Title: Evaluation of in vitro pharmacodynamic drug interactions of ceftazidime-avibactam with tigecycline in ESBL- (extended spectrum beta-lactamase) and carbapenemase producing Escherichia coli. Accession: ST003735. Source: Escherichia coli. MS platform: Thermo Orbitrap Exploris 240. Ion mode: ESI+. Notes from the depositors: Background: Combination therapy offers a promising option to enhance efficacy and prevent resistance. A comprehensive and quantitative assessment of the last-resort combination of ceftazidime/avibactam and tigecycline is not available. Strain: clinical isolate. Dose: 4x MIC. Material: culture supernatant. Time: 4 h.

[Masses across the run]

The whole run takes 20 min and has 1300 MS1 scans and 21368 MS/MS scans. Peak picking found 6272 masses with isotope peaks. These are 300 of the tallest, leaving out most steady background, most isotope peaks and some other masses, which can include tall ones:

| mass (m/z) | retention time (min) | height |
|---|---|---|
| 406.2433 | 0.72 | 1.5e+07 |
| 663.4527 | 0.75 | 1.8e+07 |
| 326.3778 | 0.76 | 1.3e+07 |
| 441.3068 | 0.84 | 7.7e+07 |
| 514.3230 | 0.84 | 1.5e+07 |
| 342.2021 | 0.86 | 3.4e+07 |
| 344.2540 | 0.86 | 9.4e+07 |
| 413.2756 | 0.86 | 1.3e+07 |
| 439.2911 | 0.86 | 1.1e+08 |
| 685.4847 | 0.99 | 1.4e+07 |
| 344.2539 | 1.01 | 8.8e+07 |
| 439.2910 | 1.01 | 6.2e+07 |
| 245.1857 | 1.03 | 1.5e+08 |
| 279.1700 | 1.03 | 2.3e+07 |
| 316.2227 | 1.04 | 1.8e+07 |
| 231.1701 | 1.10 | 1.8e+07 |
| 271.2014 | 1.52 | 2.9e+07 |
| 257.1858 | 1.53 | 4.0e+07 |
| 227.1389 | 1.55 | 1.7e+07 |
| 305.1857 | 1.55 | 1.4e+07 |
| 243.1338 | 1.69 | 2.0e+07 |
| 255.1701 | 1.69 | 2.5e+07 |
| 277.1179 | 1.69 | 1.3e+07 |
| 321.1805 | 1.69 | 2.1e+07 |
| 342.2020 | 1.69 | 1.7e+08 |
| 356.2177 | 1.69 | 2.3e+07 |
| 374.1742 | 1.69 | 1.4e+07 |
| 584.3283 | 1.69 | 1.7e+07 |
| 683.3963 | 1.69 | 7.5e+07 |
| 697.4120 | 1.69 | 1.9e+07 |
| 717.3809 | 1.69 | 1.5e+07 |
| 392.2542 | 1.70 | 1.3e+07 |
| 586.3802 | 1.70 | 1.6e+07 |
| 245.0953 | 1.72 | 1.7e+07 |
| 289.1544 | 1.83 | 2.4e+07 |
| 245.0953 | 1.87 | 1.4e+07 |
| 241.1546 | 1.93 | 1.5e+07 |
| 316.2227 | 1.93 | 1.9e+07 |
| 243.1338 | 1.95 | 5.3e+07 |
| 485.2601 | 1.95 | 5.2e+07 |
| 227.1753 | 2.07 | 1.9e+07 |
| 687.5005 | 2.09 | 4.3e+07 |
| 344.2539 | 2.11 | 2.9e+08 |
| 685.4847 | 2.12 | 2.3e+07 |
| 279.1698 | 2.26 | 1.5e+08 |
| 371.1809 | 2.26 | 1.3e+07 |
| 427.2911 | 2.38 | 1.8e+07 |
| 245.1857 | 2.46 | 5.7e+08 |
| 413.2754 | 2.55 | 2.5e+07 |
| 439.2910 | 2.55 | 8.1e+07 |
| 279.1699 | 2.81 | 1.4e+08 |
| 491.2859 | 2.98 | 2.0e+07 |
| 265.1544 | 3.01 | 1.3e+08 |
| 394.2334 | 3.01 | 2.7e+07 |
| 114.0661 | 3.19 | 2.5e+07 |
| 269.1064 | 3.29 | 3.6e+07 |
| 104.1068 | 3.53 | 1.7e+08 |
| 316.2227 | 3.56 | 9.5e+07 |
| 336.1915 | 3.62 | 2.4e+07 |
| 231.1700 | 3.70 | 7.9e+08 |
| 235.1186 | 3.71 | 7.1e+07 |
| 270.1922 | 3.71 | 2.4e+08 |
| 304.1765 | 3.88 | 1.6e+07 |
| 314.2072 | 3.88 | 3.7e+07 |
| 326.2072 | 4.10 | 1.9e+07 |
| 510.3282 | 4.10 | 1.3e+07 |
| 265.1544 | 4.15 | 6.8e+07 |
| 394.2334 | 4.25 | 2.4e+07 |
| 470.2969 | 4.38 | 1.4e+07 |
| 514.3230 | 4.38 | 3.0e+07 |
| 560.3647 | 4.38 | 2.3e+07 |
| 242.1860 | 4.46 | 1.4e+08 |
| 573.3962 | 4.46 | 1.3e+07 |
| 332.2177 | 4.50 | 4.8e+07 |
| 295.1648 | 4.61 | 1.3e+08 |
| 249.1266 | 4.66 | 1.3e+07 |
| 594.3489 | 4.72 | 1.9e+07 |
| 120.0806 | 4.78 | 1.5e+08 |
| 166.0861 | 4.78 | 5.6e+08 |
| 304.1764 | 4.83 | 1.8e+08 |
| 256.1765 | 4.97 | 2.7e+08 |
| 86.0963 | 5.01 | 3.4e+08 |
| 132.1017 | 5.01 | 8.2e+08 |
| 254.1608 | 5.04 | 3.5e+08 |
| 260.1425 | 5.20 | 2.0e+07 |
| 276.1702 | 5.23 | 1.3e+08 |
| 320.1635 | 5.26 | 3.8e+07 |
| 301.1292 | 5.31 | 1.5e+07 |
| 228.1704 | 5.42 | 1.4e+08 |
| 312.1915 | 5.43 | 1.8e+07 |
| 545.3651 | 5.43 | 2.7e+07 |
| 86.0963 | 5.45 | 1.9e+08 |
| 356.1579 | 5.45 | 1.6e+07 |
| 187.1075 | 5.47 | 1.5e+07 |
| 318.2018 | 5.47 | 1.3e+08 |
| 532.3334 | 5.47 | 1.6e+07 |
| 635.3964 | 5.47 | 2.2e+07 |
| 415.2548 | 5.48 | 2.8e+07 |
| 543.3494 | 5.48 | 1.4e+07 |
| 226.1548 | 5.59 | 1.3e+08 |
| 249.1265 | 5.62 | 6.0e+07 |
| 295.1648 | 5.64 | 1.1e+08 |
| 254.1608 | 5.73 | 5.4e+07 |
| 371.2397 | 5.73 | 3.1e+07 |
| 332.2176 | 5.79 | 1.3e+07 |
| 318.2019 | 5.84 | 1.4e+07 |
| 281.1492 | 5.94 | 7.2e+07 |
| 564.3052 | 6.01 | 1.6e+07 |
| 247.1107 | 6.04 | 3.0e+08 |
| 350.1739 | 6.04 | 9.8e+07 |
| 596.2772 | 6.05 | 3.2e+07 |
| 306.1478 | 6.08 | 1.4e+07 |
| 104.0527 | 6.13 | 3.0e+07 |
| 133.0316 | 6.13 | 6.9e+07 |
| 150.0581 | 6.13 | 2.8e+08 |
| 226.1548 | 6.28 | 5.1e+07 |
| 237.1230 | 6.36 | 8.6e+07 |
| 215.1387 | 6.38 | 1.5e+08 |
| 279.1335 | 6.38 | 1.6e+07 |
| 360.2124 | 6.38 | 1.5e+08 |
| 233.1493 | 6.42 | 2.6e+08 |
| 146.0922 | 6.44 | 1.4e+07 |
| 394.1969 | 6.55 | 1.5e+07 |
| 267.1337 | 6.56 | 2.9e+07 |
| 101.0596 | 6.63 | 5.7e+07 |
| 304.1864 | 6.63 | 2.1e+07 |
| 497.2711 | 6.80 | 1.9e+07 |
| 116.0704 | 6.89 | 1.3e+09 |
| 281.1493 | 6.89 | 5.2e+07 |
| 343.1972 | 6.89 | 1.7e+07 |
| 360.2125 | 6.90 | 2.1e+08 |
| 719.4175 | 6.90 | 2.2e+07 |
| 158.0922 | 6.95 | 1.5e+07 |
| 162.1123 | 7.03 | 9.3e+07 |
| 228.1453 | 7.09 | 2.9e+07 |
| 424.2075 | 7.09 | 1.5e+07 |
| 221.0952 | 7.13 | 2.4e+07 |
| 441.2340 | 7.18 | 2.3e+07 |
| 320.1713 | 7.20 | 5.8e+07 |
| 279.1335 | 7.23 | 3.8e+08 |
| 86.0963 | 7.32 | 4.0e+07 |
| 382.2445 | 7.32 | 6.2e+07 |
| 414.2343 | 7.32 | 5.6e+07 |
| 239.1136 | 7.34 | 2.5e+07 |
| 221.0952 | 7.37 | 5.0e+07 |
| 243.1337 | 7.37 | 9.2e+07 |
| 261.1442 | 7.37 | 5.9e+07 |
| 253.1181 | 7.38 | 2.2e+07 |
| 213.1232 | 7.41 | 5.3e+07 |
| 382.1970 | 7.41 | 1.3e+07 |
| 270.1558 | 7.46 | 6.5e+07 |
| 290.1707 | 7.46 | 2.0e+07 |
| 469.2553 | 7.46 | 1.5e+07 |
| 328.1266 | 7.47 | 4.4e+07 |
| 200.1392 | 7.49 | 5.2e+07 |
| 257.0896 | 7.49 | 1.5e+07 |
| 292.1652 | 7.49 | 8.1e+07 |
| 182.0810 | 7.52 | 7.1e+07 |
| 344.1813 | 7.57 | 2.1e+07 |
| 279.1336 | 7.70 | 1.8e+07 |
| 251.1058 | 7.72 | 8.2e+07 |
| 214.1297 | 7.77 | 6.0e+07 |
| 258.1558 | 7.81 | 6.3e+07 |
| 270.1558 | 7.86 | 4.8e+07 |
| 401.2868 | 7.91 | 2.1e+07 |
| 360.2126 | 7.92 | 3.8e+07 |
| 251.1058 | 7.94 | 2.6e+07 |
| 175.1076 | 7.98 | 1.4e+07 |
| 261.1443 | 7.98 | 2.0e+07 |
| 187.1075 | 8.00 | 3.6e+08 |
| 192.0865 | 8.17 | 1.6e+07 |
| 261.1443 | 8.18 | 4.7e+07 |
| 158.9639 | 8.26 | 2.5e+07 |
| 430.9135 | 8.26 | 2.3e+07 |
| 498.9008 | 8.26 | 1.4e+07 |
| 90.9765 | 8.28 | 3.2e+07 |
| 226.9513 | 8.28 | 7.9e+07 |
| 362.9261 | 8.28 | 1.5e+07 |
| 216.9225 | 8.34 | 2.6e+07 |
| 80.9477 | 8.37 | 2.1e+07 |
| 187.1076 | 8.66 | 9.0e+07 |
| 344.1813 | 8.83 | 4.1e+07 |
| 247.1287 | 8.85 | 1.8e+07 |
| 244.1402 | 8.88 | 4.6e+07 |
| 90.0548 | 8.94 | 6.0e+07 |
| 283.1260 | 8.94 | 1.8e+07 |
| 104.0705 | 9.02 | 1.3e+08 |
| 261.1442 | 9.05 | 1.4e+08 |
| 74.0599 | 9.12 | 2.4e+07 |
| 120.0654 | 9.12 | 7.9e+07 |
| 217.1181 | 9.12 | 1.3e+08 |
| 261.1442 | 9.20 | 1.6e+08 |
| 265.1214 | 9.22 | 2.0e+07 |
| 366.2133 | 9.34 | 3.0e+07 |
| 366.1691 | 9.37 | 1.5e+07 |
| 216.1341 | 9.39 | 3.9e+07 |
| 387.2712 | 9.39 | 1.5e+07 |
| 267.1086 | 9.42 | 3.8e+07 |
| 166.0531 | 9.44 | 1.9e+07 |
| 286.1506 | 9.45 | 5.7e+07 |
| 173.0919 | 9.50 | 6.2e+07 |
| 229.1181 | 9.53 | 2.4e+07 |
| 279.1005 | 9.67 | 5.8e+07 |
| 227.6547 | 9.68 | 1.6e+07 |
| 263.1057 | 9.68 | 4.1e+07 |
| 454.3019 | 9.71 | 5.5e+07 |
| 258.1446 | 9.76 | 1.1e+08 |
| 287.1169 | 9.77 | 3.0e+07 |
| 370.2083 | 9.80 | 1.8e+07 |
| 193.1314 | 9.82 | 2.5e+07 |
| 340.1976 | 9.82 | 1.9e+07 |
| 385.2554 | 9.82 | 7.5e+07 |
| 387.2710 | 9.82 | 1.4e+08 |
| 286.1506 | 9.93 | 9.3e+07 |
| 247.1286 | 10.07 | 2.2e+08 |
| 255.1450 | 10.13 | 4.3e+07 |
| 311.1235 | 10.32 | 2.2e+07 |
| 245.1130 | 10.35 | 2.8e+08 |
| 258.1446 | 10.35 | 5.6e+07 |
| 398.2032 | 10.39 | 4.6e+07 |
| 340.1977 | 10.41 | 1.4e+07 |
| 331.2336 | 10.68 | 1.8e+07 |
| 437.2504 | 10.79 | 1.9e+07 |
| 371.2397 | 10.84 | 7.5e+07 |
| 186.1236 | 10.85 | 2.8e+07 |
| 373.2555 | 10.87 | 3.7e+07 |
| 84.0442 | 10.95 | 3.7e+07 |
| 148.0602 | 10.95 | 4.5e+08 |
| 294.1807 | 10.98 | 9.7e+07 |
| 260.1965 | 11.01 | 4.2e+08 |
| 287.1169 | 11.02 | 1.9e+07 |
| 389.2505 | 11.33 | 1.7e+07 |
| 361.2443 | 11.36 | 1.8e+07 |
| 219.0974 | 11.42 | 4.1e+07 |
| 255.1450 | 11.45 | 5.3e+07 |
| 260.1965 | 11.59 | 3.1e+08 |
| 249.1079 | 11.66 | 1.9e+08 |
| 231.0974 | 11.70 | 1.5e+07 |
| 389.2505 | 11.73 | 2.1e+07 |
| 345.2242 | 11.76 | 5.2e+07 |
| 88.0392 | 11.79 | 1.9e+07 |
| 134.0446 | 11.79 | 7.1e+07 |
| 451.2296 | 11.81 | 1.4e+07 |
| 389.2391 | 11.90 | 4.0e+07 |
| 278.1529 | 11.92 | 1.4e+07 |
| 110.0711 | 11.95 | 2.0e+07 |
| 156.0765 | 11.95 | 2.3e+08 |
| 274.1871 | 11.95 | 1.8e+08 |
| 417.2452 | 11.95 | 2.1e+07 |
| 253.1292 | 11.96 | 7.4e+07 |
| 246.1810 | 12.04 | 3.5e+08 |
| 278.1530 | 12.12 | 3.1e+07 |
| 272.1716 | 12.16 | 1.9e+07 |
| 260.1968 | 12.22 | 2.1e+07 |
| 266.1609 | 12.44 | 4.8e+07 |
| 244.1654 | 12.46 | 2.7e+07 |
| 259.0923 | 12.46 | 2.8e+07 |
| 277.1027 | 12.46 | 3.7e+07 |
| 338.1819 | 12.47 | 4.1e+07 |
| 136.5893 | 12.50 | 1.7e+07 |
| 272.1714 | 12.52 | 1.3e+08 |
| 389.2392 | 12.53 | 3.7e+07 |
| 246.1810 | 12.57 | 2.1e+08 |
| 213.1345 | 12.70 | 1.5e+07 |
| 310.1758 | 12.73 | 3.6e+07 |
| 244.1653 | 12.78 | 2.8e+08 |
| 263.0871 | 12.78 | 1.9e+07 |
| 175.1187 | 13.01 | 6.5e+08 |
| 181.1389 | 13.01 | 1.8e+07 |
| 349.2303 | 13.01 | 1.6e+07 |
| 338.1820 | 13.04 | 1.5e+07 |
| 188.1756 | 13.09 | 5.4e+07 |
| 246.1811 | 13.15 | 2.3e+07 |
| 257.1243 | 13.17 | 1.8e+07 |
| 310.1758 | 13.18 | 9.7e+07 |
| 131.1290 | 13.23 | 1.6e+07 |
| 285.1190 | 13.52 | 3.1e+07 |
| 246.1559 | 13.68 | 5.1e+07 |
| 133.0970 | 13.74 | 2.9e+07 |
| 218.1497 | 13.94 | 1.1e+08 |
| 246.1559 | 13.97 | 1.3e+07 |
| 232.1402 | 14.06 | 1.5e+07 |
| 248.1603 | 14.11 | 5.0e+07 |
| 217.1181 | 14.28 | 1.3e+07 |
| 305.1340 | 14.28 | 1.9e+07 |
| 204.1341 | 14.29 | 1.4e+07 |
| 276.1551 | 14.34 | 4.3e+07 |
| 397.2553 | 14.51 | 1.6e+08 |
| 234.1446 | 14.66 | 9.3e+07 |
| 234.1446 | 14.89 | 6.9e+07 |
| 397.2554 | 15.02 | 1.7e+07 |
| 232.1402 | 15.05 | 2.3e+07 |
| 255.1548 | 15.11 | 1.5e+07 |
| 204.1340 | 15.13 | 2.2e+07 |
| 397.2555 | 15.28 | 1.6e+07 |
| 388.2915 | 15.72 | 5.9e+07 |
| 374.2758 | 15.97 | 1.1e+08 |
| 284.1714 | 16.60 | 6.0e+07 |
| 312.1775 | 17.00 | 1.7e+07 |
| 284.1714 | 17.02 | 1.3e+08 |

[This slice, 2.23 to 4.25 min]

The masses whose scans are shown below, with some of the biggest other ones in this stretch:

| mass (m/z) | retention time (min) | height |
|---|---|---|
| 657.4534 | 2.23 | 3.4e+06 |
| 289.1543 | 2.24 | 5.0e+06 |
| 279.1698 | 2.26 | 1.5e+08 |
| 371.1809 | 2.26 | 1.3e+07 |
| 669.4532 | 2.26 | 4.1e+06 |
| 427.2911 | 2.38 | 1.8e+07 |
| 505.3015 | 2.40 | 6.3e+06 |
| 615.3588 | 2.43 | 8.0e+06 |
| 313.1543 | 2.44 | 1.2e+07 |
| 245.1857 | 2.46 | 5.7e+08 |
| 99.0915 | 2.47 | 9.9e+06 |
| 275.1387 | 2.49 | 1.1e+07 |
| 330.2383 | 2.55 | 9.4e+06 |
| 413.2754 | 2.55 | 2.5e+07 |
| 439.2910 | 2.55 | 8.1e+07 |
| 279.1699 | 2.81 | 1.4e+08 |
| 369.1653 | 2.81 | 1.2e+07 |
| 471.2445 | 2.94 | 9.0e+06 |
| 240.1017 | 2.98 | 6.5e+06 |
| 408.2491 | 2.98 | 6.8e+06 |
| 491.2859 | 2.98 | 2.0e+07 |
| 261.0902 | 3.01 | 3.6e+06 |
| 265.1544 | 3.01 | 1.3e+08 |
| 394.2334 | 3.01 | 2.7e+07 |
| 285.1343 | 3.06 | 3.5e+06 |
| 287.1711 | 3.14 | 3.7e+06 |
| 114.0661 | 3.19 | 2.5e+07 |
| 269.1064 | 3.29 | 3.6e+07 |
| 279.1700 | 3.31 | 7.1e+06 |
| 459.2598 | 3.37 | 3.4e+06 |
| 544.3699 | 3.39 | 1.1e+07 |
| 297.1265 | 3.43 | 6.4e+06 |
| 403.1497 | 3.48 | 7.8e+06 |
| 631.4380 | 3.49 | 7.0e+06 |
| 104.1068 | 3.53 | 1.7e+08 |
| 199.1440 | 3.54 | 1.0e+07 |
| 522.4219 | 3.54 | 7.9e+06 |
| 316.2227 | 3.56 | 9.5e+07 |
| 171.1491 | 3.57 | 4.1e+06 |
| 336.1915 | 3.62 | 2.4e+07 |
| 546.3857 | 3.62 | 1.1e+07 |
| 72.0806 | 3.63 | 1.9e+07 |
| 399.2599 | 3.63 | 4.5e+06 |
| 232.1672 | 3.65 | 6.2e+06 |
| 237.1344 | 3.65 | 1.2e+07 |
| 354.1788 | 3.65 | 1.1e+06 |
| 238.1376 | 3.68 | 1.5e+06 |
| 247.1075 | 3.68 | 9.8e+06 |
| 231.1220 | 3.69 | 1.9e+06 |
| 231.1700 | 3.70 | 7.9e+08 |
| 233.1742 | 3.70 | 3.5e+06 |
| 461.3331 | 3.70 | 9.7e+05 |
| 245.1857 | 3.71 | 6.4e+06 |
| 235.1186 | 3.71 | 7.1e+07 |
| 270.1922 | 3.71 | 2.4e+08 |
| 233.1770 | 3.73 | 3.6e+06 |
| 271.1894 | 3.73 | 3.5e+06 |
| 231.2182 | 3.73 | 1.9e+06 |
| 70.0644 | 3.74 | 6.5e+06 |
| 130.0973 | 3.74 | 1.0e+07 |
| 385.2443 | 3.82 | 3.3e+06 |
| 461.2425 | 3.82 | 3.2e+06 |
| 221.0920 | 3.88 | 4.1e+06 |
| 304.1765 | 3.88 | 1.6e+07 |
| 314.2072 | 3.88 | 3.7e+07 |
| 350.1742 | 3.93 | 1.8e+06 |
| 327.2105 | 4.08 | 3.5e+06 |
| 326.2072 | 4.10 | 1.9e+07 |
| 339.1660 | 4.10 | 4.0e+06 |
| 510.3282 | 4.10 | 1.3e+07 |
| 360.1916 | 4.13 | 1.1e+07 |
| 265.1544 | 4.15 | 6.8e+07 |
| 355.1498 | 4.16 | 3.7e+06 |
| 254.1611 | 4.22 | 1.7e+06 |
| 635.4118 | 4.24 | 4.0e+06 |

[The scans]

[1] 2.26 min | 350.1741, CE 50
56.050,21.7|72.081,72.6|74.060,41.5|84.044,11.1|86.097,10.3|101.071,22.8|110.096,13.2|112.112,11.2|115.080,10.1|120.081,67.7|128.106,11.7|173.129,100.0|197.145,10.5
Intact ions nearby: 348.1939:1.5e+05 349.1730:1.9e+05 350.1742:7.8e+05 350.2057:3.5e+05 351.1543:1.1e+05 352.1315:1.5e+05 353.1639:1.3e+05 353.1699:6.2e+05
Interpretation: [M+H]+ of C14H27N3O5S; a weak lead is Thr-Val-Met, CSCCC(NC(=O)C(NC(=O)C(N)C(C)O)C(C)C)C(=O)O or something close to it. Class: Carboxylic acids and derivatives.
Fragment ions: 173.129 C8H17N2O2+; 128.106 C7H14NO+; 120.081 C8H10N+; 112.112 C7H14N+; 110.096 C7H12N+; 101.071 C4H9N2O+; 86.097 C5H12N+; 84.044 C4H6NO+; 74.060 C3H8NO+; 72.081 C4H10N+; 56.050 C3H6N+

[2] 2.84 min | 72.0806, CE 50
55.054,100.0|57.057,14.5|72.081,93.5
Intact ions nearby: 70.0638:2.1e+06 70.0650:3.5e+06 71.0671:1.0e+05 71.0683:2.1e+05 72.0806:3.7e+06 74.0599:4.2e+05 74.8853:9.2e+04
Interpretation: Ion formula C4H10N+; adduct and structure open. Possibly formed in the source.
Fragment ions: 72.081 C4H10N+ (precursor); 55.054 C4H7+ (loss of NH3)

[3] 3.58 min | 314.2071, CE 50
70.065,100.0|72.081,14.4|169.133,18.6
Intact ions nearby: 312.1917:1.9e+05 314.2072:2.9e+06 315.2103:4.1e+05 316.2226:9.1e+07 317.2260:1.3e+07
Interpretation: [M+H]+ of C15H27N3O4; a weak lead is Pro-Val-Val, CC(C)C(NC(=O)C(NC(=O)C1CCCN1)C(C)C)C(=O)O or something close to it.
Fragment ions: 169.133 C9H17N2O+; 72.081 C4H10N+; 70.065 C4H8N+

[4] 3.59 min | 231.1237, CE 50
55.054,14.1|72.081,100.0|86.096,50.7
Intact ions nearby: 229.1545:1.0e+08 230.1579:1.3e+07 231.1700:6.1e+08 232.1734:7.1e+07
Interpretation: Ion formula probably C12H15N4O+. Possibly formed in the source. The spectrum may be mixed.
Fragment ions: 72.081 C4H10N+; 55.054 C4H7+

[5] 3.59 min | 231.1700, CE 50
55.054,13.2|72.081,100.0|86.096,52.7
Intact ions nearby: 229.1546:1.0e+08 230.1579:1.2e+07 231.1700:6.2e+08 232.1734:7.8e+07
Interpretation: [M+H]+ of C11H22N2O3; a weak lead is ValylIsoleucine, CCC(C)C(NC(=O)C(N)C(C)C)C(=O)O or something close to it. Class: Carboxylic acids and derivatives.
Fragment ions: 86.096 C5H12N+; 72.081 C4H10N+; 55.054 C4H7+

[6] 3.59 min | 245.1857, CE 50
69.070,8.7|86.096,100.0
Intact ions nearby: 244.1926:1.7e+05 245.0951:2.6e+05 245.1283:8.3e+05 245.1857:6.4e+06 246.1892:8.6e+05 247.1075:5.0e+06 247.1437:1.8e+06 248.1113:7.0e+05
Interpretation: [M+H]+ of C12H24N2O3; a weak lead is H-Leu-Ile-OH, CCC(C)C(NC(=O)C(N)CC(C)C)C(=O)O or something close to it. Class: Carboxylic acids and derivatives.
Fragment ions: 86.096 C5H12N+; 69.070 C5H9+

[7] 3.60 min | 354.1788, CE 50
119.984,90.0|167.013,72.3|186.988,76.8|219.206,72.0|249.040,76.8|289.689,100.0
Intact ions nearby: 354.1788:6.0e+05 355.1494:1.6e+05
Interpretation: Ion formula C15H29KN3O4+; adduct and structure open. Another ion of the same compound would help confirm this. Some main peaks are unassigned, so the spectrum may be mixed.

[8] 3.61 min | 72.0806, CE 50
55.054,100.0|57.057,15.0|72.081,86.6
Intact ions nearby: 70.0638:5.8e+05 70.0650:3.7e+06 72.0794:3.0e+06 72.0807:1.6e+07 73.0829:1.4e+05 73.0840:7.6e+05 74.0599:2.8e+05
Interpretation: Ion formula C4H10N+; adduct and structure open.
Fragment ions: 72.081 C4H10N+ (precursor); 55.054 C4H7+ (loss of NH3)

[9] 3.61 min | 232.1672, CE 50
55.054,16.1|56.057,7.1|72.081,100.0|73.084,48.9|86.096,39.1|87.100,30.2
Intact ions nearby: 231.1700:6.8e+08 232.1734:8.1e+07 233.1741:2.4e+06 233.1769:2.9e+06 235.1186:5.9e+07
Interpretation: Low-mass fragments fit 86.096 C5H12N+, 72.081 C4H10N+, 55.054 C4H7+. No formula scored well. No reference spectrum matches. The spectrum may be mixed.

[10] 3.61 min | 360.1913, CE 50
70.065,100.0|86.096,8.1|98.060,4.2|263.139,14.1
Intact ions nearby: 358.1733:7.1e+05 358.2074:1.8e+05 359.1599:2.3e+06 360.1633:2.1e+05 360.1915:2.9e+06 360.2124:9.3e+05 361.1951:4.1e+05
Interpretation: Likely Pro-Pro-Phe, O=C(O)C(Cc1ccccc1)NC(=O)C1CCCN1C(=O)C1CCCN1 or a close isomer (C19H25N3O4, [M+H]+). Class: Polypeptides.
Fragment ions: 263.139 C14H19N2O3+ (loss of C5H7NO); 98.060 C5H8NO+; 86.096 C5H12N+; 70.065 C4H8N+

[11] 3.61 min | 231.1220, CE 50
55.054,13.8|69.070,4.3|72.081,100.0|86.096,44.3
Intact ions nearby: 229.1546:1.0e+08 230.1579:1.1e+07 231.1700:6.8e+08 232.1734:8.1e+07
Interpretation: Low-mass fragments fit 86.096 C5H12N+, 72.081 C4H10N+, 55.054 C4H7+. No formula scored well. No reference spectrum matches. The spectrum may be mixed.

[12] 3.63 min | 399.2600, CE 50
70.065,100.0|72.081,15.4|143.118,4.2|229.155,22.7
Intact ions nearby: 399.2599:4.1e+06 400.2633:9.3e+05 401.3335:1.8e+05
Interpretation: [M+H]+ of C19H34N4O5; a weak lead is CCC(C)C(NC(=O)C1CCCN1C(=O)C(NC(=O)C(C)N)C(C)C)C(=O)O or something close to it.
Fragment ions: 229.155 C11H21N2O3+; 143.118 C7H15N2O+; 72.081 C4H10N+; 70.065 C4H8N+
Structure candidates for C19H34N4O5 [M+H]+, most likely first: CCC(C)C(NC(=O)C1CCCN1C(=O)C(NC(=O)C(C)N)C(C)C)C(=O)O (30%); CC(C)CC(NC(=O)C1CCCN1C(=O)C(NC(=O)C(C)N)C(C)C)C(=O)O (in silico) (3%); other (67%)

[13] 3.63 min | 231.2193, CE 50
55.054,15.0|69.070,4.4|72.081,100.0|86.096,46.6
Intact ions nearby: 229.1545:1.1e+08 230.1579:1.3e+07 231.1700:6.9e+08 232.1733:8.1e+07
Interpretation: Low-mass fragments fit 86.096 C5H12N+, 72.081 C4H10N+. No formula scored well. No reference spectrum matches. The spectrum may be mixed.

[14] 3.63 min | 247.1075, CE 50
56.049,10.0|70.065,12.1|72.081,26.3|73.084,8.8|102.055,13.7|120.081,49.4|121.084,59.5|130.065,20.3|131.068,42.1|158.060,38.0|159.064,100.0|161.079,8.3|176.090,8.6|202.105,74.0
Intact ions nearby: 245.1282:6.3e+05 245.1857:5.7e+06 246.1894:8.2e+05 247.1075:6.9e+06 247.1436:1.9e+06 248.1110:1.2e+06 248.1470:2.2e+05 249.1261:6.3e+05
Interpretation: C13H15N2O3+; most likely C13H14N2O3 as [M+H]+. No structure assigned. Some main peaks are unassigned, so the spectrum may be mixed.

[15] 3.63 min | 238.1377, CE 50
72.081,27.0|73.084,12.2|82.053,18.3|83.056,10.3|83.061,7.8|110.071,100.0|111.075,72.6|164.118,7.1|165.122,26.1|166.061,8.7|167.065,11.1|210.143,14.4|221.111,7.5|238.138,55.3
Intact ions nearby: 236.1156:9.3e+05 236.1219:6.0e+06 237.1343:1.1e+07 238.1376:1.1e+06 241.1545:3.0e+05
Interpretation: Ion formula C11H17N4O2+; adduct and structure open. What was isolated is the M+1 isotope of that ion.

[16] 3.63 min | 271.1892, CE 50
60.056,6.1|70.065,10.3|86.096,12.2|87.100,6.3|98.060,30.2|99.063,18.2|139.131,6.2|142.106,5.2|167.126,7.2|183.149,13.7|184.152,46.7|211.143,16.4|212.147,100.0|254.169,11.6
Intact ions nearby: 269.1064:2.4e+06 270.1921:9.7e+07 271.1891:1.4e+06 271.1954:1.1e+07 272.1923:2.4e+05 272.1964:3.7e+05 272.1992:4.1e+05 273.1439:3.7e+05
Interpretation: Low-mass fragments fit 86.096 C5H12N+, 70.065 C4H8N+. No formula scored well. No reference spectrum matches. The spectrum may be mixed.

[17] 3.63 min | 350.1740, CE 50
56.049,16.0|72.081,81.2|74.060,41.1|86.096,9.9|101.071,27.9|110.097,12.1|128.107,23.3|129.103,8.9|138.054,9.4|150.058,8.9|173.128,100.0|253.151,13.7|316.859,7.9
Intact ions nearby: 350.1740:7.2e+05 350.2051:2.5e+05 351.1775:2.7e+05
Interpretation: Low-mass fragments fit 173.128 C8H17N2O2+, 129.103 C6H13N2O+, 128.107 C7H14NO+, 110.097 C7H12N+, 101.071 C4H9N2O+, 86.096 C5H12N+, 74.060 C3H8NO+, 72.081 C4H10N+, 56.049 C3H6N+. No formula scored well. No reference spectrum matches.

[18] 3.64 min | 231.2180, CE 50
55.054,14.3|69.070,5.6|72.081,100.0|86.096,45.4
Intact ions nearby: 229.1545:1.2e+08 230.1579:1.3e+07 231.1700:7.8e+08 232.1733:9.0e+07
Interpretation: Low-mass fragments fit 86.096 C5H12N+, 72.081 C4H10N+. Candidate ion formulas, none certain: C11H27N4O+ 0.29. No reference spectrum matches. The spectrum may be mixed.

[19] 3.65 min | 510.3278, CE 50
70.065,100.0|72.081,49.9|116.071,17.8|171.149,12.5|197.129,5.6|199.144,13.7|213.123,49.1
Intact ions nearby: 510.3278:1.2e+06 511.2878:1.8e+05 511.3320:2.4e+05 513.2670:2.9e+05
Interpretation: [M+H]+ of C25H43N5O6; a weak lead is CC(C)C(N)C(=O)NC(C(=O)NC(C(=O)N1CCCC1C(=O)N1CCCC1C(=O)O)C(C)C)C(C)C or something close to it. Class: Polypeptides.
Fragment ions: 213.123 C10H17N2O3+; 199.144 C10H19N2O2+; 197.129 C10H17N2O2+; 171.149 C9H19N2O+; 116.071 C5H10NO2+; 72.081 C4H10N+; 70.065 C4H8N+
Structure candidates for C25H43N5O6 [M+H]+, most likely first: CC(C)C(N)C(=O)NC(C(=O)NC(C(=O)N1CCCC1C(=O)N1CCCC1C(=O)O)C(C)C)C(C)C (47%); other (53%)

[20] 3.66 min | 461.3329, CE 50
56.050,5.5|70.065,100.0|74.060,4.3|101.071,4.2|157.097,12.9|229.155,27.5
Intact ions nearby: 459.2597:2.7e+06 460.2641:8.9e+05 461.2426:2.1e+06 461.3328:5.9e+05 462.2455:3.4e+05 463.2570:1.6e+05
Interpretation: C22H45N4O6+; most likely C11H22N2O3 as [2M+H]+. No structure assigned. Class: Carboxylic acids and derivatives. Another ion of the same compound would help confirm this. The spectrum may be mixed.
Fragment ions: 229.155 C11H21N2O3+; 157.097 C7H13N2O2+; 101.071 C4H9N2O+; 74.060 C3H8NO+; 70.065 C4H8N+; 56.050 C3H6N+

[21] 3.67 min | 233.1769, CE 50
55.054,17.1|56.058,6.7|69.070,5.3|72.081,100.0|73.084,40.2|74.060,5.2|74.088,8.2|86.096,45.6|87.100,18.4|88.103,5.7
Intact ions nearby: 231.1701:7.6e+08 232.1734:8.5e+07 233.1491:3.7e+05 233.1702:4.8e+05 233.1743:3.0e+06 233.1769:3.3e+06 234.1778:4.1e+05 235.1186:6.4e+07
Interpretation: [M+H]+ of C11H22N2O3; a weak lead is H-Ile-Val-OH, CCC(C)C(N)C(=O)NC(C(=O)O)C(C)C or something close to it. What was isolated is the M+2 isotope of that ion. The spectrum may be mixed.

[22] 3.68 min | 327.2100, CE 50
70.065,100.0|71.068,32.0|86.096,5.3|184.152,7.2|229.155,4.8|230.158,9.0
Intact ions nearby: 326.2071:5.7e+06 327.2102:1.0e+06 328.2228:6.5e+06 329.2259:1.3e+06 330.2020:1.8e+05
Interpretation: C16H28N3O4+; most likely C16H27N3O4 as [M+H]+. No structure assigned. What was isolated is the M+1 isotope of that ion.

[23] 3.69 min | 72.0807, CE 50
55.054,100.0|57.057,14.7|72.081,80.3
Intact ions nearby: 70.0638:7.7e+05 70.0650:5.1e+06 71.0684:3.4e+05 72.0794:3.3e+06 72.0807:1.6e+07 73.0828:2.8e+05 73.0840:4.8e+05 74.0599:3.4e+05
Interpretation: Ion formula C4H10N+; adduct and structure open. Possibly formed in the source.
Fragment ions: 72.081 C4H10N+ (precursor); 55.054 C4H7+ (loss of NH3)

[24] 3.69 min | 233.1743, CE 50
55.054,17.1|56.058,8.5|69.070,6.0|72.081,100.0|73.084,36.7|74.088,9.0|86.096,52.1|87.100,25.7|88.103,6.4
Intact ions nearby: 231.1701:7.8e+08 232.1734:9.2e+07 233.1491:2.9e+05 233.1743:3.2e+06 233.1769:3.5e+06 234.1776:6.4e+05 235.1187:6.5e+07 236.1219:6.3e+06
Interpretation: Low-mass fragments fit 86.096 C5H12N+, 72.081 C4H10N+, 69.070 C5H9+, 55.054 C4H7+. No formula scored well. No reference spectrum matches. The spectrum may be mixed.

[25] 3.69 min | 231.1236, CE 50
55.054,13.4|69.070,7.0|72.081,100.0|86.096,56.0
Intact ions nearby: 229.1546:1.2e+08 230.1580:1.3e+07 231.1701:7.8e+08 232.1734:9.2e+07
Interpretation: Ion formula probably C12H15N4O+. Possibly formed in the source. The spectrum may be mixed.
Fragment ions: 72.081 C4H10N+; 69.070 C5H9+; 55.054 C4H7+

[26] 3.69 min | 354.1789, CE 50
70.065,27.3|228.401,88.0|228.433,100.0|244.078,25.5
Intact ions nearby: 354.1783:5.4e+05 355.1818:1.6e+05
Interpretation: Ion formula C15H29KN3O4+; adduct and structure open. Another ion of the same compound would help confirm this. Some main peaks are unassigned, so the spectrum may be mixed.

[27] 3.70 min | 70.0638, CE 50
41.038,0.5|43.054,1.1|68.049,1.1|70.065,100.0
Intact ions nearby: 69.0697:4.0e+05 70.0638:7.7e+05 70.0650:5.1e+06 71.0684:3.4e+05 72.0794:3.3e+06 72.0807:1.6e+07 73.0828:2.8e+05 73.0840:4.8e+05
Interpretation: Ion formula probably C4H8N+.
Fragment ions: 70.065 C4H8N+ (precursor); 43.054 C3H7+ (loss of HCN); 41.038 C3H5+ (loss of CH3N)

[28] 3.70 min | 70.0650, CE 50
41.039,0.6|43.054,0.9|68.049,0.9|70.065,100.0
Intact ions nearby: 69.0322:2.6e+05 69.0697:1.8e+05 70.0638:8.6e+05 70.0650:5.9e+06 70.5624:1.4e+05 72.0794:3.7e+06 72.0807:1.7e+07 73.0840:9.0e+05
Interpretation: Ion formula C4H8N+; adduct and structure open. Possibly formed in the source.
Fragment ions: 70.065 C4H8N+ (precursor); 43.054 C3H7+ (loss of HCN); 41.039 C3H5+ (loss of CH3N)

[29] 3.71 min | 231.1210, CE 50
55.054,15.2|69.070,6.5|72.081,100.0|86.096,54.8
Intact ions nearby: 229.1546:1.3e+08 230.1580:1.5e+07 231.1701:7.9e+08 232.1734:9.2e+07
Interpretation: Low-mass fragments fit 86.096 C5H12N+, 72.081 C4H10N+, 69.070 C5H9+, 55.054 C4H7+. No formula scored well. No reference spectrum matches. The spectrum may be mixed.

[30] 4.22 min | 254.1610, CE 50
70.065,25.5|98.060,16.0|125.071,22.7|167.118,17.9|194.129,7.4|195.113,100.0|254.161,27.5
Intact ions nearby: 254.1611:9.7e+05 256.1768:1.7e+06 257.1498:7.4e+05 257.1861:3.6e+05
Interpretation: [M+H]+ of C11H19N5O2; a weak lead is Verpacamide A, NC(N)=NCCCC1NC(=O)C2CCCN2C1=O or something close to it. Class: Carboxylic acids and derivatives.
Fragment ions: 254.161 C11H20N5O2+ (precursor); 195.113 C10H15N2O2+ (loss of CH5N3); 194.129 C10H16N3O+ (loss of CH4N2O); 167.118 C9H15N2O+ (loss of C2H5N3O); 125.071 C6H9N2O+; 98.060 C5H8NO+; 70.065 C4H8N+

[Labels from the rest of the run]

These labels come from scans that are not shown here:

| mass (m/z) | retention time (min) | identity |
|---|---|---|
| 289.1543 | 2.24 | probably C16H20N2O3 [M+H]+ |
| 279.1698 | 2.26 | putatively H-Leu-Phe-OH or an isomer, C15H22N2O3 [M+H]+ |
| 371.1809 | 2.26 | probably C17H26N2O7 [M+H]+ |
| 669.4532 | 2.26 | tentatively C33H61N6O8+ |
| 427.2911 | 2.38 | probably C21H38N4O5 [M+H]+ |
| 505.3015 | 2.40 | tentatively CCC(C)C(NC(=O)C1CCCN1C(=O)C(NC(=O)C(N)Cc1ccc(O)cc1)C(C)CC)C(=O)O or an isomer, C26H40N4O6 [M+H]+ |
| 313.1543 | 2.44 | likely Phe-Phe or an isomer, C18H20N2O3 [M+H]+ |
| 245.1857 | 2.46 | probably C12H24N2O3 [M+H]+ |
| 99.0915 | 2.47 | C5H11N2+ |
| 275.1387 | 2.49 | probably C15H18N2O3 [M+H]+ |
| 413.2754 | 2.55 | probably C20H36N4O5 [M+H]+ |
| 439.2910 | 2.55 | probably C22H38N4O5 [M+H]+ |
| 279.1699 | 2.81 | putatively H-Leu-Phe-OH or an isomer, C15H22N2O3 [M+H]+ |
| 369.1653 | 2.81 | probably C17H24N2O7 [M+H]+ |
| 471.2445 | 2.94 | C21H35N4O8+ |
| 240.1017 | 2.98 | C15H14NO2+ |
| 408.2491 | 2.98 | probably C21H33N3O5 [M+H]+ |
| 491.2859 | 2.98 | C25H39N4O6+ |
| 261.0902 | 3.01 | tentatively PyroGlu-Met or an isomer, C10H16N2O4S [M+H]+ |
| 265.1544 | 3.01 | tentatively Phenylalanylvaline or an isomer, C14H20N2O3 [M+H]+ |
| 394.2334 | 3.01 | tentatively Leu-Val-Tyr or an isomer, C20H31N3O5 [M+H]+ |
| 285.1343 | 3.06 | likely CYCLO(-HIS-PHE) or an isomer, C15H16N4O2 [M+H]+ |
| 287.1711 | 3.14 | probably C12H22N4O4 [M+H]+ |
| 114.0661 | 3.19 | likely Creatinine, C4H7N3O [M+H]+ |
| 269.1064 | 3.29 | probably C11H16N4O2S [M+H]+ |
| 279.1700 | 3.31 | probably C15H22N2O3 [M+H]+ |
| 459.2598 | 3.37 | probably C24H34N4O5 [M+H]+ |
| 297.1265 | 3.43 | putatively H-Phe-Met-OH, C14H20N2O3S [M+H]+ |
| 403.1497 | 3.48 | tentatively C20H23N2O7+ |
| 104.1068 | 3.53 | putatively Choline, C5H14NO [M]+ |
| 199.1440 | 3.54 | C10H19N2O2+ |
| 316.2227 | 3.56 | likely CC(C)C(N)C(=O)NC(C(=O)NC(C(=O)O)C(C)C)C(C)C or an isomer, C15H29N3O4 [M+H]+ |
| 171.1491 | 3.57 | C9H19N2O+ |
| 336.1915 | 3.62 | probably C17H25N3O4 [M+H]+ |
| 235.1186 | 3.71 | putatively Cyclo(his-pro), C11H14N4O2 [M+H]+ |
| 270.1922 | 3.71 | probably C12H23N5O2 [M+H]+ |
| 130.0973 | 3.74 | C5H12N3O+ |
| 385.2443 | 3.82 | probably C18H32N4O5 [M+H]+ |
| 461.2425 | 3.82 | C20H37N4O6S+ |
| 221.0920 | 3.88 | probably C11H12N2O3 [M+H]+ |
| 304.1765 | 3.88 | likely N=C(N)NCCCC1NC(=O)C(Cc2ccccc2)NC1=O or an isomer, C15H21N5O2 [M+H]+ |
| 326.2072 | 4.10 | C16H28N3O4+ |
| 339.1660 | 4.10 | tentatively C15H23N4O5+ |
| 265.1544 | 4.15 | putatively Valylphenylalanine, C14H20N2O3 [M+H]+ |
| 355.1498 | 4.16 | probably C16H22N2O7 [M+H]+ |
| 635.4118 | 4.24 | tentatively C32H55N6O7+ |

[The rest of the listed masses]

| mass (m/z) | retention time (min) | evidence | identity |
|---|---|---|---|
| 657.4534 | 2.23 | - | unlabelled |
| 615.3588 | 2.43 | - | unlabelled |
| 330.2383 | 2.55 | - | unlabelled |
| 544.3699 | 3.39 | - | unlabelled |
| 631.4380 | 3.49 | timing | probably [2M+H]+ of the molecule that gives 316.2227 (likely CC(C)C(N)C(=O)NC(C(=O)NC(C(=O)O)C(C)C)C(C)C or an isomer) |
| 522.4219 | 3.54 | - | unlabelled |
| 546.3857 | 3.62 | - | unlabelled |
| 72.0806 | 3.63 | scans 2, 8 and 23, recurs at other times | C4H10N+ (perhaps background, or a peak's tail) |
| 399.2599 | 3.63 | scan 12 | tentatively CCC(C)C(NC(=O)C1CCCN1C(=O)C(NC(=O)C(C)N)C(C)C)C(=O)O or an isomer, C19H34N4O5 [M+H]+ |
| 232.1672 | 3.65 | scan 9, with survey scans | probably an isotope peak of 231.1700 |
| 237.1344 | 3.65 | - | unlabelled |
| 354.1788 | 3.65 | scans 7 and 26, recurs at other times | probably C15H29KN3O4+ (the spectrum may be mixed) (perhaps background, or a peak's tail) |
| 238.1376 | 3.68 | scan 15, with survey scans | probably an isotope peak of 237.1344 |
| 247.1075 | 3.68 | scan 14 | probably C13H14N2O3 [M+H]+ (the spectrum may be mixed) |
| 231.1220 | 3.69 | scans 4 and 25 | tentatively C12H15N4O+ (the spectrum may be mixed) |
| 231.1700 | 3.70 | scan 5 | tentatively ValylIsoleucine or an isomer, C11H22N2O3 [M+H]+ |
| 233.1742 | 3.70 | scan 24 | unlabelled |
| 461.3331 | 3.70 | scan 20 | probably C11H22N2O3 [2M+H]+ (the spectrum may be mixed) |
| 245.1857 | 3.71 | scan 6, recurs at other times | tentatively H-Leu-Ile-OH or an isomer, C12H24N2O3 [M+H]+ (perhaps background, or a peak's tail) |
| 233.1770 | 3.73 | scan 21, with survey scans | probably an isotope peak of 231.1700 |
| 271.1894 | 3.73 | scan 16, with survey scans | probably an isotope peak of 270.1922 |
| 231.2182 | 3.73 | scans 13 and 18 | unlabelled |
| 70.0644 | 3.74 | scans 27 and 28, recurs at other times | tentatively C4H8N+ (perhaps background, or a peak's tail) |
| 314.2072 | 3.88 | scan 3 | tentatively Pro-Val-Val or an isomer, C15H27N3O4 [M+H]+ |
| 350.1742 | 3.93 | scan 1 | tentatively Thr-Val-Met or an isomer, C14H27N3O5S [M+H]+ |
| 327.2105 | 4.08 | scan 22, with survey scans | probably an isotope peak of 326.2072 |
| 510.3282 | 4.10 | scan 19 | tentatively CC(C)C(N)C(=O)NC(C(=O)NC(C(=O)N1CCCC1C(=O)N1CCCC1C(=O)O)C(C)C)C(C)C or an isomer, C25H43N5O6 [M+H]+ |
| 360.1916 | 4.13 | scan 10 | likely Pro-Pro-Phe or an isomer, C19H25N3O4 [M+H]+ |
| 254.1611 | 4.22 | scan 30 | tentatively Verpacamide A or an isomer, C11H19N5O2 [M+H]+ |

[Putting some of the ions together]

- At 3.56 min, 2 masses probably come from one molecule, likely CC(C)C(N)C(=O)NC(C(=O)NC(C(=O)O)C(C)C)C(C)C or an isomer (C15H29N3O4): 316.2227 [M+H]+ and 631.4380 [2M+H]+.